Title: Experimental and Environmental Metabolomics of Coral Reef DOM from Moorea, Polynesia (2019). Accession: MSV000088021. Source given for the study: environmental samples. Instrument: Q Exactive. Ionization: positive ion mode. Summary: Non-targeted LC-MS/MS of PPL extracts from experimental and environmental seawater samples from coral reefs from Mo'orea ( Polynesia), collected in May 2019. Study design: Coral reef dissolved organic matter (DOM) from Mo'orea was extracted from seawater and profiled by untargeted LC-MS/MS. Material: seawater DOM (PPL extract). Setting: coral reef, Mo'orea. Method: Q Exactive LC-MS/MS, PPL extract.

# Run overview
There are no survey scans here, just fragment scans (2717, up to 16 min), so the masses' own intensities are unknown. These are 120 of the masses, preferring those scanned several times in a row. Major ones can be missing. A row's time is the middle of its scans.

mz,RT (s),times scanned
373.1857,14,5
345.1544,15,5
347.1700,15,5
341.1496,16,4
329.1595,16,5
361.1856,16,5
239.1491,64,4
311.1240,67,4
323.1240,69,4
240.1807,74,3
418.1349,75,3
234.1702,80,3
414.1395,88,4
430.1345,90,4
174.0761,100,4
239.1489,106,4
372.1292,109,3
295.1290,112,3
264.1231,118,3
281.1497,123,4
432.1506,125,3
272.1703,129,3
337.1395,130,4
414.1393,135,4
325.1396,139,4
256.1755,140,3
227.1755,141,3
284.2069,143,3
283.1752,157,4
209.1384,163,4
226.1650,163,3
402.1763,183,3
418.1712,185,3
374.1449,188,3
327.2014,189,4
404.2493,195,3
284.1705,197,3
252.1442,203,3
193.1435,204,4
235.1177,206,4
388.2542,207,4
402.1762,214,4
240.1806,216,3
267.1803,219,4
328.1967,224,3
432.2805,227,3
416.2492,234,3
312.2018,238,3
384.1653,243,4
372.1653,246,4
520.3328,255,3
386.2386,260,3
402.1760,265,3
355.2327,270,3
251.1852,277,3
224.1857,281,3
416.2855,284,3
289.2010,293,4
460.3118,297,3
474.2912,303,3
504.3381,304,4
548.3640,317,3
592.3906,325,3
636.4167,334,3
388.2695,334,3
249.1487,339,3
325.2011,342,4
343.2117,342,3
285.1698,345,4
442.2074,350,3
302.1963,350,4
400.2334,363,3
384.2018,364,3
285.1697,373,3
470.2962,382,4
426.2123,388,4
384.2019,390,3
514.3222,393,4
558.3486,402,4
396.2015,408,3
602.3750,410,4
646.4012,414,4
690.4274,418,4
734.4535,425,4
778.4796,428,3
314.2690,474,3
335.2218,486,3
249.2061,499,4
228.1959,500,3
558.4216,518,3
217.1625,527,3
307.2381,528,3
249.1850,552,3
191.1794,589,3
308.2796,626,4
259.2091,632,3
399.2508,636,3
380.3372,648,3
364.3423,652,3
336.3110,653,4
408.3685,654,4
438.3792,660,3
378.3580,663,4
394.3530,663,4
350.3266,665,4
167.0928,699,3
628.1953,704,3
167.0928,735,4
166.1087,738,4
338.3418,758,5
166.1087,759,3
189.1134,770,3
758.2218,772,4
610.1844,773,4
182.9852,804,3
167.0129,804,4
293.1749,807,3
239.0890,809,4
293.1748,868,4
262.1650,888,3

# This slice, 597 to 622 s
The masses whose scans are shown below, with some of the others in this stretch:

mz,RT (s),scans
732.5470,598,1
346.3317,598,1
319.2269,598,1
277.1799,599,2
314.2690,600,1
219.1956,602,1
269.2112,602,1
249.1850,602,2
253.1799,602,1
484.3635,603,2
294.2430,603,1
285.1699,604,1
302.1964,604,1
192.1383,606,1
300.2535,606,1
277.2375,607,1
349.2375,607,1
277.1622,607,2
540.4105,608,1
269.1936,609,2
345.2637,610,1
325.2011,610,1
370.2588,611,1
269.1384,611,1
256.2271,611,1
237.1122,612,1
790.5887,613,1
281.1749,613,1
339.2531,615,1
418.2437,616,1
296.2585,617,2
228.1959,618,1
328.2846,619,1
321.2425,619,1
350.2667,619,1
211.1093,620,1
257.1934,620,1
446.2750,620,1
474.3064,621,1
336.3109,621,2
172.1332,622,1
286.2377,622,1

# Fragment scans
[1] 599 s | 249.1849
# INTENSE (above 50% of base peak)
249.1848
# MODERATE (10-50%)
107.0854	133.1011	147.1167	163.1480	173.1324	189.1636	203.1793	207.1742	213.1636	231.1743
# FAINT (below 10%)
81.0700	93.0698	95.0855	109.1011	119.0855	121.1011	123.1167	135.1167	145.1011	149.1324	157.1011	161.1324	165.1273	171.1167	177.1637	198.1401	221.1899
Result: Composition C16H25O2+; not identified further.
Peaks: 81.0700 = C6H9+; 93.0698 = C7H9+; 95.0855 = C7H11+; 107.0854 = C8H11+; 109.1011 = C8H13+; 119.0855 = C9H11+; 121.1011 = C9H13+; 123.1167 = C9H15+; 133.1011 = C10H13+; 135.1167 = C10H15+; 145.1011 = C11H13+; 147.1167 = C11H15+; 149.1324 = C11H17+; 161.1324 = C12H17+ (C4H8O2 lost); 163.1480 = C12H19+ (C4H6O2 lost); 165.1273 = C11H17O+ (C5H8O lost); 171.1167 = C13H15+; 173.1324 = C13H17+ (C3H8O2 lost); 177.1637 = C13H21+ (C3H4O2 lost); 189.1636 = C14H21+ (C2H4O2 lost); 203.1793 = C15H23+ (CH2O2 lost); 207.1742 = C14H23O+ (C2H2O lost); 213.1636 = C16H21+ (2 H2O lost); 221.1899 = C15H25O+ (CO lost); 231.1743 = C16H23O+ (H2O lost); 249.1848 = C16H25O2+ (precursor)

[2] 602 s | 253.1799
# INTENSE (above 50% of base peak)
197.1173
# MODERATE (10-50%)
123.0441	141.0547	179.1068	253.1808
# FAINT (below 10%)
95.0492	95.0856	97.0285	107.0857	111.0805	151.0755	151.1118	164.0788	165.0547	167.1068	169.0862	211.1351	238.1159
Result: Composition C15H25O3+; not identified further.
Peaks: 95.0492 = C6H7O+; 97.0285 = C5H5O2+; 111.0805 = C7H11O+; 123.0441 = C7H7O2+; 141.0547 = C7H9O3+; 167.1068 = C10H15O2+ (C5H10O lost); 169.0862 = C9H13O3+ (C6H12 lost); 179.1068 = C11H15O2+ (C4H10O lost); 197.1173 = C11H17O3+ (C4H8 lost); 253.1808 = C15H25O3+ (precursor)

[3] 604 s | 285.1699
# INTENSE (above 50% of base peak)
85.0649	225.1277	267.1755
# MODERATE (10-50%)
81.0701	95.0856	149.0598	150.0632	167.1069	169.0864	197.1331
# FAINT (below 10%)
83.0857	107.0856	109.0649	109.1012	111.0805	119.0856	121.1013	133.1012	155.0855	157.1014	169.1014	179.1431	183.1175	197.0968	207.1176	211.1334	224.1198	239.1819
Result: Likely formula C15H24O5 ([M+H]+, ion C15H25O5+).

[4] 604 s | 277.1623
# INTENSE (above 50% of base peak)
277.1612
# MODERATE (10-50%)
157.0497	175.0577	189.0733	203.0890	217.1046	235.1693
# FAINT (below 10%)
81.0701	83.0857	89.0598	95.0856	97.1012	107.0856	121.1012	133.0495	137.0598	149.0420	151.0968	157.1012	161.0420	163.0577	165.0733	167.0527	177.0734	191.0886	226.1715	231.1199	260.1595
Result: Composition C17H25OS+; not identified further.
Peaks: 81.0701 = C6H9+; 83.0857 = C6H11+; 95.0856 = C7H11+; 97.1012 = C7H13+; 107.0856 = C8H11+; 121.1012 = C9H13+; 149.0420 = C9H9S+; 157.1012 = C12H13+; 161.0420 = C10H9S+; 163.0577 = C10H11S+; 165.0733 = C10H13S+; 167.0527 = C9H11OS+; 175.0577 = C11H11S+; 177.0734 = C11H13S+; 189.0733 = C12H13S+ (C5H12O lost); 191.0886 = C12H15S+ (C5H10O lost); 203.0890 = C13H15S+ (C4H10O lost); 217.1046 = C14H17S+ (C3H8O lost); 231.1199 = C15H19S+ (C2H6O lost); 260.1595 = C17H24S+•; 277.1612 = C17H25OS+ (precursor)

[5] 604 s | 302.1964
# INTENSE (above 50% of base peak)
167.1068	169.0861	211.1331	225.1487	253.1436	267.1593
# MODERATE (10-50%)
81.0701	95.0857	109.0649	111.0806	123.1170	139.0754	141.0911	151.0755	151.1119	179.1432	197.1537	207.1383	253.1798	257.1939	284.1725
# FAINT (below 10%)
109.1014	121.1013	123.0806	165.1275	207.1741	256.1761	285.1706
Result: Comes out with scan 3, and together they fit one molecule, C15H24O5, as [M+H]+ there and [M+NH4]+ here. That would make the ion C15H28NO5+.
Peaks: 81.0701 = C6H9+; 95.0857 = C7H11+; 109.0649 = C7H9O+; 109.1014 = C8H13+; 111.0806 = C7H11O+; 121.1013 = C9H13+; 123.0806 = C8H11O+; 123.1170 = C9H15+; 139.0754 = C8H11O2+; 141.0911 = C8H13O2+; 151.0755 = C9H11O2+; 151.1119 = C10H15O+; 165.1275 = C11H17O+; 167.1068 = C10H15O2+; 169.0861 = C9H13O3+; 179.1432 = C12H19O+; 197.1537 = C12H21O2+; 207.1383 = C13H19O2+; 207.1741 = C14H23O+ (CH5NO4 lost); 211.1331 = C12H19O3+ (C3H9NO2 lost); 225.1487 = C13H21O3+ (C2H7NO2 lost); 253.1436 = C14H21O4+; 267.1593 = C15H23O4+ (H2O + NH3 lost); 285.1706 = C15H25O5+ (NH3 lost)

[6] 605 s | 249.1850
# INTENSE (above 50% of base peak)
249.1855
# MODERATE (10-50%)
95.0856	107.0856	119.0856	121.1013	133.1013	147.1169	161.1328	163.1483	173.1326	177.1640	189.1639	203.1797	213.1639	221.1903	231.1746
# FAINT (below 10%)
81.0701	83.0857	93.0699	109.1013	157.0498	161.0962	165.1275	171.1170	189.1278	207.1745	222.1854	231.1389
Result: Composition C16H25O2+; not identified further.
Peaks: 81.0701 = C6H9+; 83.0857 = C6H11+; 93.0699 = C7H9+; 95.0856 = C7H11+; 107.0856 = C8H11+; 109.1013 = C8H13+; 119.0856 = C9H11+; 121.1013 = C9H13+; 133.1013 = C10H13+; 147.1169 = C11H15+; 161.0962 = C11H13O+ (C5H12O lost); 161.1328 = C12H17+ (C4H8O2 lost); 163.1483 = C12H19+ (C4H6O2 lost); 165.1275 = C11H17O+ (C5H8O lost); 171.1170 = C13H15+; 173.1326 = C13H17+ (C3H8O2 lost); 177.1640 = C13H21+ (C3H4O2 lost); 189.1278 = C13H17O+ (C3H8O lost); 189.1639 = C14H21+ (C2H4O2 lost); 203.1797 = C15H23+ (CH2O2 lost); 207.1745 = C14H23O+ (C2H2O lost); 213.1639 = C16H21+ (2 H2O lost); 221.1903 = C15H25O+ (CO lost); 231.1746 = C16H23O+ (H2O lost); 249.1855 = C16H25O2+ (precursor)

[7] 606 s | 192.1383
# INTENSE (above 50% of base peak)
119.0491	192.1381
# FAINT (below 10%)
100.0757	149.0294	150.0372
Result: Composition C12H18NO+; not identified further. Class: Benzene and substituted derivatives.
Peaks: 100.0757 = C5H10NO+ (C7H8 lost); 119.0491 = C8H7O+ (C4H11N lost); 192.1381 = C12H18NO+ (precursor)

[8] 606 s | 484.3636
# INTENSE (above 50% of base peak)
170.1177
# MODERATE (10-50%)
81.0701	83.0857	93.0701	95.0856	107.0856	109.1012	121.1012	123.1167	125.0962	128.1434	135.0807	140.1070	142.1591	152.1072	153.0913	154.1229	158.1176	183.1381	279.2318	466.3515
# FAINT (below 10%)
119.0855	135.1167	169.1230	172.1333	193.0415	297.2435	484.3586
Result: Likely formula C27H49NO6 ([M+H]+, ion C27H50NO6+).
Peaks: 81.0701 = C6H9+; 83.0857 = C6H11+; 93.0701 = C7H9+; 95.0856 = C7H11+; 107.0856 = C8H11+; 109.1012 = C8H13+; 119.0855 = C9H11+; 121.1012 = C9H13+; 123.1167 = C9H15+; 125.0962 = C8H13O+; 128.1434 = C8H18N+; 135.0807 = C9H11O+; 135.1167 = C10H15+; 140.1070 = C8H14NO+; 142.1591 = C9H20N+; 152.1072 = C9H14NO+; 153.0913 = C9H13O2+; 154.1229 = C9H16NO+; 158.1176 = C8H16NO2+; 169.1230 = C10H17O2+; 170.1177 = C9H16NO2+; 172.1333 = C9H18NO2+; 183.1381 = C11H19O2+; 279.2318 = C18H31O2+; 297.2435 = C18H33O3+; 484.3586 = C27H50NO6+ (precursor)

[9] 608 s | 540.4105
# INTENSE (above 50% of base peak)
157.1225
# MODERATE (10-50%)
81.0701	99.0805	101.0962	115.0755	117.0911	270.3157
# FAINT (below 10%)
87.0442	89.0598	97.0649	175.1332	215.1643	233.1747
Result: Composition C27H58NO9+; not identified further. Class: Organooxygen compounds.
Peaks: 81.0701 = C6H9+; 97.0649 = C6H9O+; 99.0805 = C6H11O+; 101.0962 = C6H13O+; 115.0755 = C6H11O2+; 117.0911 = C6H13O2+; 157.1225 = C9H17O2+; 175.1332 = C9H19O3+; 215.1643 = C12H23O3+; 270.3157 = C18H40N+

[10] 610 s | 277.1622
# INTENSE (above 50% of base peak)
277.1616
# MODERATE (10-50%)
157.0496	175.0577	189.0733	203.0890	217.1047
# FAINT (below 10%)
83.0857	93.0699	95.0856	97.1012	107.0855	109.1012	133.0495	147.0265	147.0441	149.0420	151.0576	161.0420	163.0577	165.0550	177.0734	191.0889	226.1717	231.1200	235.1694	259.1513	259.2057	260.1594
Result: Composition C17H25OS+; not identified further.
Peaks: 83.0857 = C6H11+; 93.0699 = C7H9+; 95.0856 = C7H11+; 97.1012 = C7H13+; 107.0855 = C8H11+; 109.1012 = C8H13+; 147.0265 = C9H7S+; 149.0420 = C9H9S+; 151.0576 = C9H11S+; 161.0420 = C10H9S+; 163.0577 = C10H11S+; 175.0577 = C11H11S+; 177.0734 = C11H13S+; 189.0733 = C12H13S+ (C5H12O lost); 191.0889 = C12H15S+ (C5H10O lost); 203.0890 = C13H15S+ (C4H10O lost); 217.1047 = C14H17S+ (C3H8O lost); 231.1200 = C15H19S+ (C2H6O lost); 259.1513 = C17H23S+ (H2O lost); 277.1616 = C17H25OS+ (precursor)

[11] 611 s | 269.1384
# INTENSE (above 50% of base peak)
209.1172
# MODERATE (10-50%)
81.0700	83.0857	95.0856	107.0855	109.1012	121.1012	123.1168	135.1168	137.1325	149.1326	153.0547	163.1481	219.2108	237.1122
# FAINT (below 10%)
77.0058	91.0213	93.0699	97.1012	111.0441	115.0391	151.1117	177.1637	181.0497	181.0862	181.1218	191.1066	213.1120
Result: Composition C14H21O5+; not identified further.
Peaks: 81.0700 = C6H9+; 83.0857 = C6H11+; 93.0699 = C7H9+; 95.0856 = C7H11+; 97.1012 = C7H13+; 107.0855 = C8H11+; 109.1012 = C8H13+; 111.0441 = C6H7O2+; 115.0391 = C5H7O3+; 121.1012 = C9H13+; 123.1168 = C9H15+; 135.1168 = C10H15+; 137.1325 = C10H17+; 149.1326 = C11H17+; 151.1117 = C10H15O+; 153.0547 = C8H9O3+; 163.1481 = C12H19+; 181.0497 = C9H9O4+ (C5H12O lost); 181.0862 = C10H13O3+ (C4H8O2 lost); 181.1218 = C11H17O2+ (C3H4O3 lost); 191.1066 = C12H15O2+ (C2H6O3 lost); 209.1172 = C12H17O3+ (C2H4O2 lost); 213.1120 = C11H17O4+ (C3H4O lost); 237.1122 = C13H17O4+ (CH4O lost)

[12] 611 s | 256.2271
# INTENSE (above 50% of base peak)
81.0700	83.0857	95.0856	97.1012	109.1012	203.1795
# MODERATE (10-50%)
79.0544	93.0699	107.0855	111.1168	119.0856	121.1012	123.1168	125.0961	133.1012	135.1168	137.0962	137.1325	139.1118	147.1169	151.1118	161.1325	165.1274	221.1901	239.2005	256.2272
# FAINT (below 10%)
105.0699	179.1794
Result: Composition C15H30NO2+; not identified further.
Peaks: 79.0544 = C6H7+; 81.0700 = C6H9+; 83.0857 = C6H11+; 93.0699 = C7H9+; 95.0856 = C7H11+; 97.1012 = C7H13+; 105.0699 = C8H9+; 107.0855 = C8H11+; 109.1012 = C8H13+; 111.1168 = C8H15+; 119.0856 = C9H11+; 121.1012 = C9H13+; 123.1168 = C9H15+; 125.0961 = C8H13O+; 133.1012 = C10H13+; 135.1168 = C10H15+; 137.0962 = C9H13O+; 137.1325 = C10H17+; 139.1118 = C9H15O+; 161.1325 = C12H17+; 179.1794 = C13H23+ (C2H7NO2 lost); 203.1795 = C15H23+ (2 H2O + NH3 lost); 221.1901 = C15H25O+ (H2O + NH3 lost); 239.2005 = C15H27O2+ (NH3 lost); 256.2272 = C15H30NO2+ (precursor)

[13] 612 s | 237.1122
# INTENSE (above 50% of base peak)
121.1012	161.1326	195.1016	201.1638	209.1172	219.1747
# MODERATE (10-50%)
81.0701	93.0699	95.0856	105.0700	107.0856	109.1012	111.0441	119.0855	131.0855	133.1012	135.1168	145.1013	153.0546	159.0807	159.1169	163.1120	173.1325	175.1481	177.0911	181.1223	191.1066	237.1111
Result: Composition C13H17O4+; not identified further.
Peaks: 81.0701 = C6H9+; 93.0699 = C7H9+; 95.0856 = C7H11+; 105.0700 = C8H9+; 107.0856 = C8H11+; 109.1012 = C8H13+; 111.0441 = C6H7O2+; 119.0855 = C9H11+; 121.1012 = C9H13+; 131.0855 = C10H11+; 133.1012 = C10H13+; 135.1168 = C10H15+; 145.1013 = C11H13+ (C2H4O4 lost); 153.0546 = C8H9O3+ (C5H8O lost); 159.0807 = C11H11O+ (C2H6O3 lost); 159.1169 = C12H15+ (CH2O4 lost); 163.1120 = C11H15O+ (C2H2O3 lost); 177.0911 = C11H13O2+ (C2H4O2 lost); 181.1223 = C11H17O2+ (C2O2 lost); 191.1066 = C12H15O2+ (CH2O2 lost); 195.1016 = C11H15O3+ (C2H2O lost); 209.1172 = C12H17O3+ (CO lost); 237.1111 = C13H17O4+ (precursor)

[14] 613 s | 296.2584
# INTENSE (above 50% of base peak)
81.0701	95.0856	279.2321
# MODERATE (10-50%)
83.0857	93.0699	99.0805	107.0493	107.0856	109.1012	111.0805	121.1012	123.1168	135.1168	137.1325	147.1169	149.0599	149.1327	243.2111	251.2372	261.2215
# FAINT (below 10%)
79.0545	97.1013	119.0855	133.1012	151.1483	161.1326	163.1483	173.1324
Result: Composition C18H34NO2+; not identified further.
Peaks: 79.0545 = C6H7+; 81.0701 = C6H9+; 83.0857 = C6H11+; 93.0699 = C7H9+; 95.0856 = C7H11+; 97.1013 = C7H13+; 99.0805 = C6H11O+; 107.0493 = C7H7O+; 107.0856 = C8H11+; 109.1012 = C8H13+; 111.0805 = C7H11O+; 119.0855 = C9H11+; 121.1012 = C9H13+; 123.1168 = C9H15+; 133.1012 = C10H13+; 135.1168 = C10H15+; 137.1325 = C10H17+; 147.1169 = C11H15+; 149.1327 = C11H17+; 151.1483 = C11H19+; 161.1326 = C12H17+; 163.1483 = C12H19+; 243.2111 = C18H27+ (2 H2O + NH3 lost); 251.2372 = C17H31O+ (CH3NO lost); 261.2215 = C18H29O+ (H2O + NH3 lost); 279.2321 = C18H31O2+ (NH3 lost)

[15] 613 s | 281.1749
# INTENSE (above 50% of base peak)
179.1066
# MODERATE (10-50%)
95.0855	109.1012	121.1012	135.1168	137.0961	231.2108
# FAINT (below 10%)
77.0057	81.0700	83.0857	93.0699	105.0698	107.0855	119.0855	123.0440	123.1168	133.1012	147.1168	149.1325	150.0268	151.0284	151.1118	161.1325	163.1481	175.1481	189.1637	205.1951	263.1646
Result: Likely formula C16H24O4 ([M+H]+, ion C16H25O4+).
Peaks: 81.0700 = C6H9+; 93.0699 = C7H9+; 95.0855 = C7H11+; 107.0855 = C8H11+; 109.1012 = C8H13+; 119.0855 = C9H11+; 121.1012 = C9H13+; 123.0440 = C7H7O2+; 123.1168 = C9H15+; 133.1012 = C10H13+; 135.1168 = C10H15+; 137.0961 = C9H13O+; 147.1168 = C11H15+; 149.1325 = C11H17+; 151.1118 = C10H15O+; 161.1325 = C12H17+; 175.1481 = C13H19+; 179.1066 = C11H15O2+; 263.1646 = C16H23O3+ (H2O lost)

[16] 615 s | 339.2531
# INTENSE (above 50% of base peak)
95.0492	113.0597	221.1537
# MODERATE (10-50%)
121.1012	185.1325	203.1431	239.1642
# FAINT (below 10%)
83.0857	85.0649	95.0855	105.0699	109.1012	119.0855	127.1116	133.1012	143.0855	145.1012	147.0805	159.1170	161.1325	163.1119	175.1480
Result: Likely formula C20H34O4 ([M+H]+, ion C20H35O4+).
Peaks: 83.0857 = C6H11+; 85.0649 = C5H9O+; 95.0492 = C6H7O+; 109.1012 = C8H13+; 113.0597 = C6H9O2+; 119.0855 = C9H11+; 121.1012 = C9H13+; 145.1012 = C11H13+; 159.1170 = C12H15+; 161.1325 = C12H17+; 163.1119 = C11H15O+; 185.1325 = C14H17+; 221.1537 = C14H21O2+; 239.1642 = C14H23O3+

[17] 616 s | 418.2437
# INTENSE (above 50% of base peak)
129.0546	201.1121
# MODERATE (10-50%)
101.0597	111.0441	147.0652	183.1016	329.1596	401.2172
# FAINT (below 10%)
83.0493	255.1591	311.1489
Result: C20H32O8, [M+NH4]+: (AA-BD)2 cylic or an isomer (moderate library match). O=C1CCCCC(=O)OCCCCOC(=O)CCCCC(=O)OCCCCO1.
Peaks: 83.0493 = C5H7O+; 101.0597 = C5H9O2+; 111.0441 = C6H7O2+; 129.0546 = C6H9O3+; 147.0652 = C6H11O4+; 183.1016 = C10H15O3+; 201.1121 = C10H17O4+; 255.1591 = C14H23O4+; 401.2172 = C20H33O8+ (NH3 lost)

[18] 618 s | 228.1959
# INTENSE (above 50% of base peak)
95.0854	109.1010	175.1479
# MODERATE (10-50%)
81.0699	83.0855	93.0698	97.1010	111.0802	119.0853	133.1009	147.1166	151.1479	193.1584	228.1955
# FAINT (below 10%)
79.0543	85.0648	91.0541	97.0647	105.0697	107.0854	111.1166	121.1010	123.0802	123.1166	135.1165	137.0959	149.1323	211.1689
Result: Composition C13H26NO2+; not identified further. Class: Fatty Acyls.
Peaks: 79.0543 = C6H7+; 81.0699 = C6H9+; 83.0855 = C6H11+; 85.0648 = C5H9O+; 91.0541 = C7H7+; 93.0698 = C7H9+; 95.0854 = C7H11+; 97.0647 = C6H9O+; 97.1010 = C7H13+; 105.0697 = C8H9+; 107.0854 = C8H11+; 109.1010 = C8H13+; 111.0802 = C7H11O+; 111.1166 = C8H15+; 119.0853 = C9H11+; 121.1010 = C9H13+; 123.0802 = C8H11O+; 123.1166 = C9H15+; 133.1009 = C10H13+; 135.1165 = C10H15+; 147.1166 = C11H15+; 149.1323 = C11H17+; 151.1479 = C11H19+ (C2H7NO2 lost); 175.1479 = C13H19+ (2 H2O + NH3 lost); 193.1584 = C13H21O+ (H2O + NH3 lost); 211.1689 = C13H23O2+ (NH3 lost); 228.1955 = C13H26NO2+ (precursor)

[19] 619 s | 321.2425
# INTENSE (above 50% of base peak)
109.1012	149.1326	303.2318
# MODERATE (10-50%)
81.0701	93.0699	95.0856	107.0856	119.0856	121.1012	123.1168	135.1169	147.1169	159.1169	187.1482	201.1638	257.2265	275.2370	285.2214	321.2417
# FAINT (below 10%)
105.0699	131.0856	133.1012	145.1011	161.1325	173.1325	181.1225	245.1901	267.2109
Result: Composition C20H33O3+; not identified further. Class: Prenol lipids.
Peaks: 81.0701 = C6H9+; 93.0699 = C7H9+; 95.0856 = C7H11+; 105.0699 = C8H9+; 107.0856 = C8H11+; 109.1012 = C8H13+; 119.0856 = C9H11+; 121.1012 = C9H13+; 123.1168 = C9H15+; 131.0856 = C10H11+; 133.1012 = C10H13+; 135.1169 = C10H15+; 145.1011 = C11H13+; 147.1169 = C11H15+; 149.1326 = C11H17+; 159.1169 = C12H15+; 161.1325 = C12H17+; 173.1325 = C13H17+; 181.1225 = C11H17O2+; 187.1482 = C14H19+; 201.1638 = C15H21+; 245.1901 = C17H25O+ (C3H8O2 lost); 257.2265 = C19H29+ (CH2O2 + H2O lost); 267.2109 = C20H27+ (3 H2O lost); 275.2370 = C19H31O+ (CH2O2 lost); 285.2214 = C20H29O+ (2 H2O lost); 303.2318 = C20H31O2+ (H2O lost); 321.2417 = C20H33O3+ (precursor)

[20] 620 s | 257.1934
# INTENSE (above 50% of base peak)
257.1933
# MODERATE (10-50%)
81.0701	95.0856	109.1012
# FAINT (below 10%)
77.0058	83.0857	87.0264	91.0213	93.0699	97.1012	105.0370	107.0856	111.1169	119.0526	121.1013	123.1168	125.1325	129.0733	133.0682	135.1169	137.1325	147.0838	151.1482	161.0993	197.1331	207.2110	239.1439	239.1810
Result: Composition C15H29OS+; not identified further.
Peaks: 77.0058 = C2H5OS+; 81.0701 = C6H9+; 83.0857 = C6H11+; 87.0264 = C4H7S+; 91.0213 = C3H7OS+; 93.0699 = C7H9+; 95.0856 = C7H11+; 97.1012 = C7H13+; 105.0370 = C4H9OS+; 107.0856 = C8H11+; 109.1012 = C8H13+; 111.1169 = C8H15+; 119.0526 = C5H11OS+; 121.1013 = C9H13+; 123.1168 = C9H15+; 125.1325 = C9H17+; 129.0733 = C7H13S+; 133.0682 = C6H13OS+; 135.1169 = C10H15+; 137.1325 = C10H17+; 147.0838 = C7H15OS+; 151.1482 = C11H19+; 161.0993 = C8H17OS+ (C7H12 lost); 207.2110 = C15H27+ (H2OS lost); 257.1933 = C15H29OS+ (precursor)

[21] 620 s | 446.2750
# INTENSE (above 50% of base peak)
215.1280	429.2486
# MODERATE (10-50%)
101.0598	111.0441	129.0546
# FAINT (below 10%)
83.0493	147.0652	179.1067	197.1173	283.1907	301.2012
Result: Composition C22H40NO8+; not identified further.
Peaks: 83.0493 = C5H7O+; 101.0598 = C5H9O2+; 111.0441 = C6H7O2+; 129.0546 = C6H9O3+; 147.0652 = C6H11O4+; 179.1067 = C11H15O2+; 197.1173 = C11H17O3+; 215.1280 = C11H19O4+; 283.1907 = C16H27O4+; 301.2012 = C16H29O5+; 429.2486 = C22H37O8+ (NH3 lost)

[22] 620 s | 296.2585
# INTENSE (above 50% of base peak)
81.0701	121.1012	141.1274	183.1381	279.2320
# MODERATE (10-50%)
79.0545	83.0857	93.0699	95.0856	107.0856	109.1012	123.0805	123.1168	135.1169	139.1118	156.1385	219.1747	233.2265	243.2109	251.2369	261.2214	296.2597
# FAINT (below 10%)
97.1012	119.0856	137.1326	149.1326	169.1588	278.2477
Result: Composition C18H34NO2+; not identified further.
Peaks: 79.0545 = C6H7+; 81.0701 = C6H9+; 83.0857 = C6H11+; 93.0699 = C7H9+; 95.0856 = C7H11+; 97.1012 = C7H13+; 107.0856 = C8H11+; 109.1012 = C8H13+; 119.0856 = C9H11+; 121.1012 = C9H13+; 123.0805 = C8H11O+; 123.1168 = C9H15+; 135.1169 = C10H15+; 137.1326 = C10H17+; 139.1118 = C9H15O+; 141.1274 = C9H17O+; 149.1326 = C11H17+; 156.1385 = C9H18NO+; 169.1588 = C11H21O+; 183.1381 = C11H19O2+; 219.1747 = C15H23O+; 233.2265 = C17H29+ (CH5NO2 lost); 243.2109 = C18H27+ (2 H2O + NH3 lost); 251.2369 = C17H31O+ (CH3NO lost); 261.2214 = C18H29O+ (H2O + NH3 lost); 278.2477 = C18H32NO+ (H2O lost); 279.2320 = C18H31O2+ (NH3 lost); 296.2597 = C18H34NO2+ (precursor)

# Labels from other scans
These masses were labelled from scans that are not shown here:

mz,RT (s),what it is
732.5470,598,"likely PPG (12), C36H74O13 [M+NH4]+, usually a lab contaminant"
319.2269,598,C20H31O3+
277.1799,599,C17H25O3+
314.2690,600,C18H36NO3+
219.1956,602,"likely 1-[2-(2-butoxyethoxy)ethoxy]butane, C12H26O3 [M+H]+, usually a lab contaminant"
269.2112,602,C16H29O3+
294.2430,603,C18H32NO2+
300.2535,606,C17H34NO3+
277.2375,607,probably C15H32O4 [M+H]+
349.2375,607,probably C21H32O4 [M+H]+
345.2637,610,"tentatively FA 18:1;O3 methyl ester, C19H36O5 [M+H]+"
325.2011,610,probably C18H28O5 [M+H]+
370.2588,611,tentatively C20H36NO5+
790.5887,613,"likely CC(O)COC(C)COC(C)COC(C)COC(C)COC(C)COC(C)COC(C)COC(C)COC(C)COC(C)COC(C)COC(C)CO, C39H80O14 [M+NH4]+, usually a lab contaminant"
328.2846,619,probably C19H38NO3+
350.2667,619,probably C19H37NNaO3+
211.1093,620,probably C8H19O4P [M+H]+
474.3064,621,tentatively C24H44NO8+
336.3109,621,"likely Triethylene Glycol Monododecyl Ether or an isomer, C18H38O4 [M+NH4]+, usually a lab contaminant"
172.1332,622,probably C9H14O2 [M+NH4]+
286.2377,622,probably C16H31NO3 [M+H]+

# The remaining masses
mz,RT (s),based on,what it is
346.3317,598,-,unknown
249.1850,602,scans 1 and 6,C16H25O2+
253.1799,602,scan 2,C15H25O3+
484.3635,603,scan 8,probably C27H49NO6 [M+H]+
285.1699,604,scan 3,probably C15H24O5 [M+H]+
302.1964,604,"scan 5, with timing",probably [M+NH4]+ of the molecule that gives 285.1699 (C15H24O5)
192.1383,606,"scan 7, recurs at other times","C12H18NO+ (perhaps background, or a peak's tail)"
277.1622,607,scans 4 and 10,C17H25OS+
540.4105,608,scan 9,C27H58NO9+
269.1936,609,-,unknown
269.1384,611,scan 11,C14H21O5+
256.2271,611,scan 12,C15H30NO2+
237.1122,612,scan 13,C13H17O4+
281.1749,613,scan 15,probably C16H24O4 [M+H]+
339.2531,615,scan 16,probably C20H34O4 [M+H]+
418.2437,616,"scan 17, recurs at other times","tentatively (AA-BD)2 cylic or an isomer, C20H32O8 [M+NH4]+, usually a lab contaminant (perhaps background, or a peak's tail)"
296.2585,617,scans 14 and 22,C18H34NO2+
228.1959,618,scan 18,C13H26NO2+
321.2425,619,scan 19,C20H33O3+
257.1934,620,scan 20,C15H29OS+
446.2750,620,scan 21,C22H40NO8+

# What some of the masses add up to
- At 604 s, 2 masses probably come from one molecule, C15H24O5: 285.1699 [M+H]+ and 302.1964 [M+NH4]+.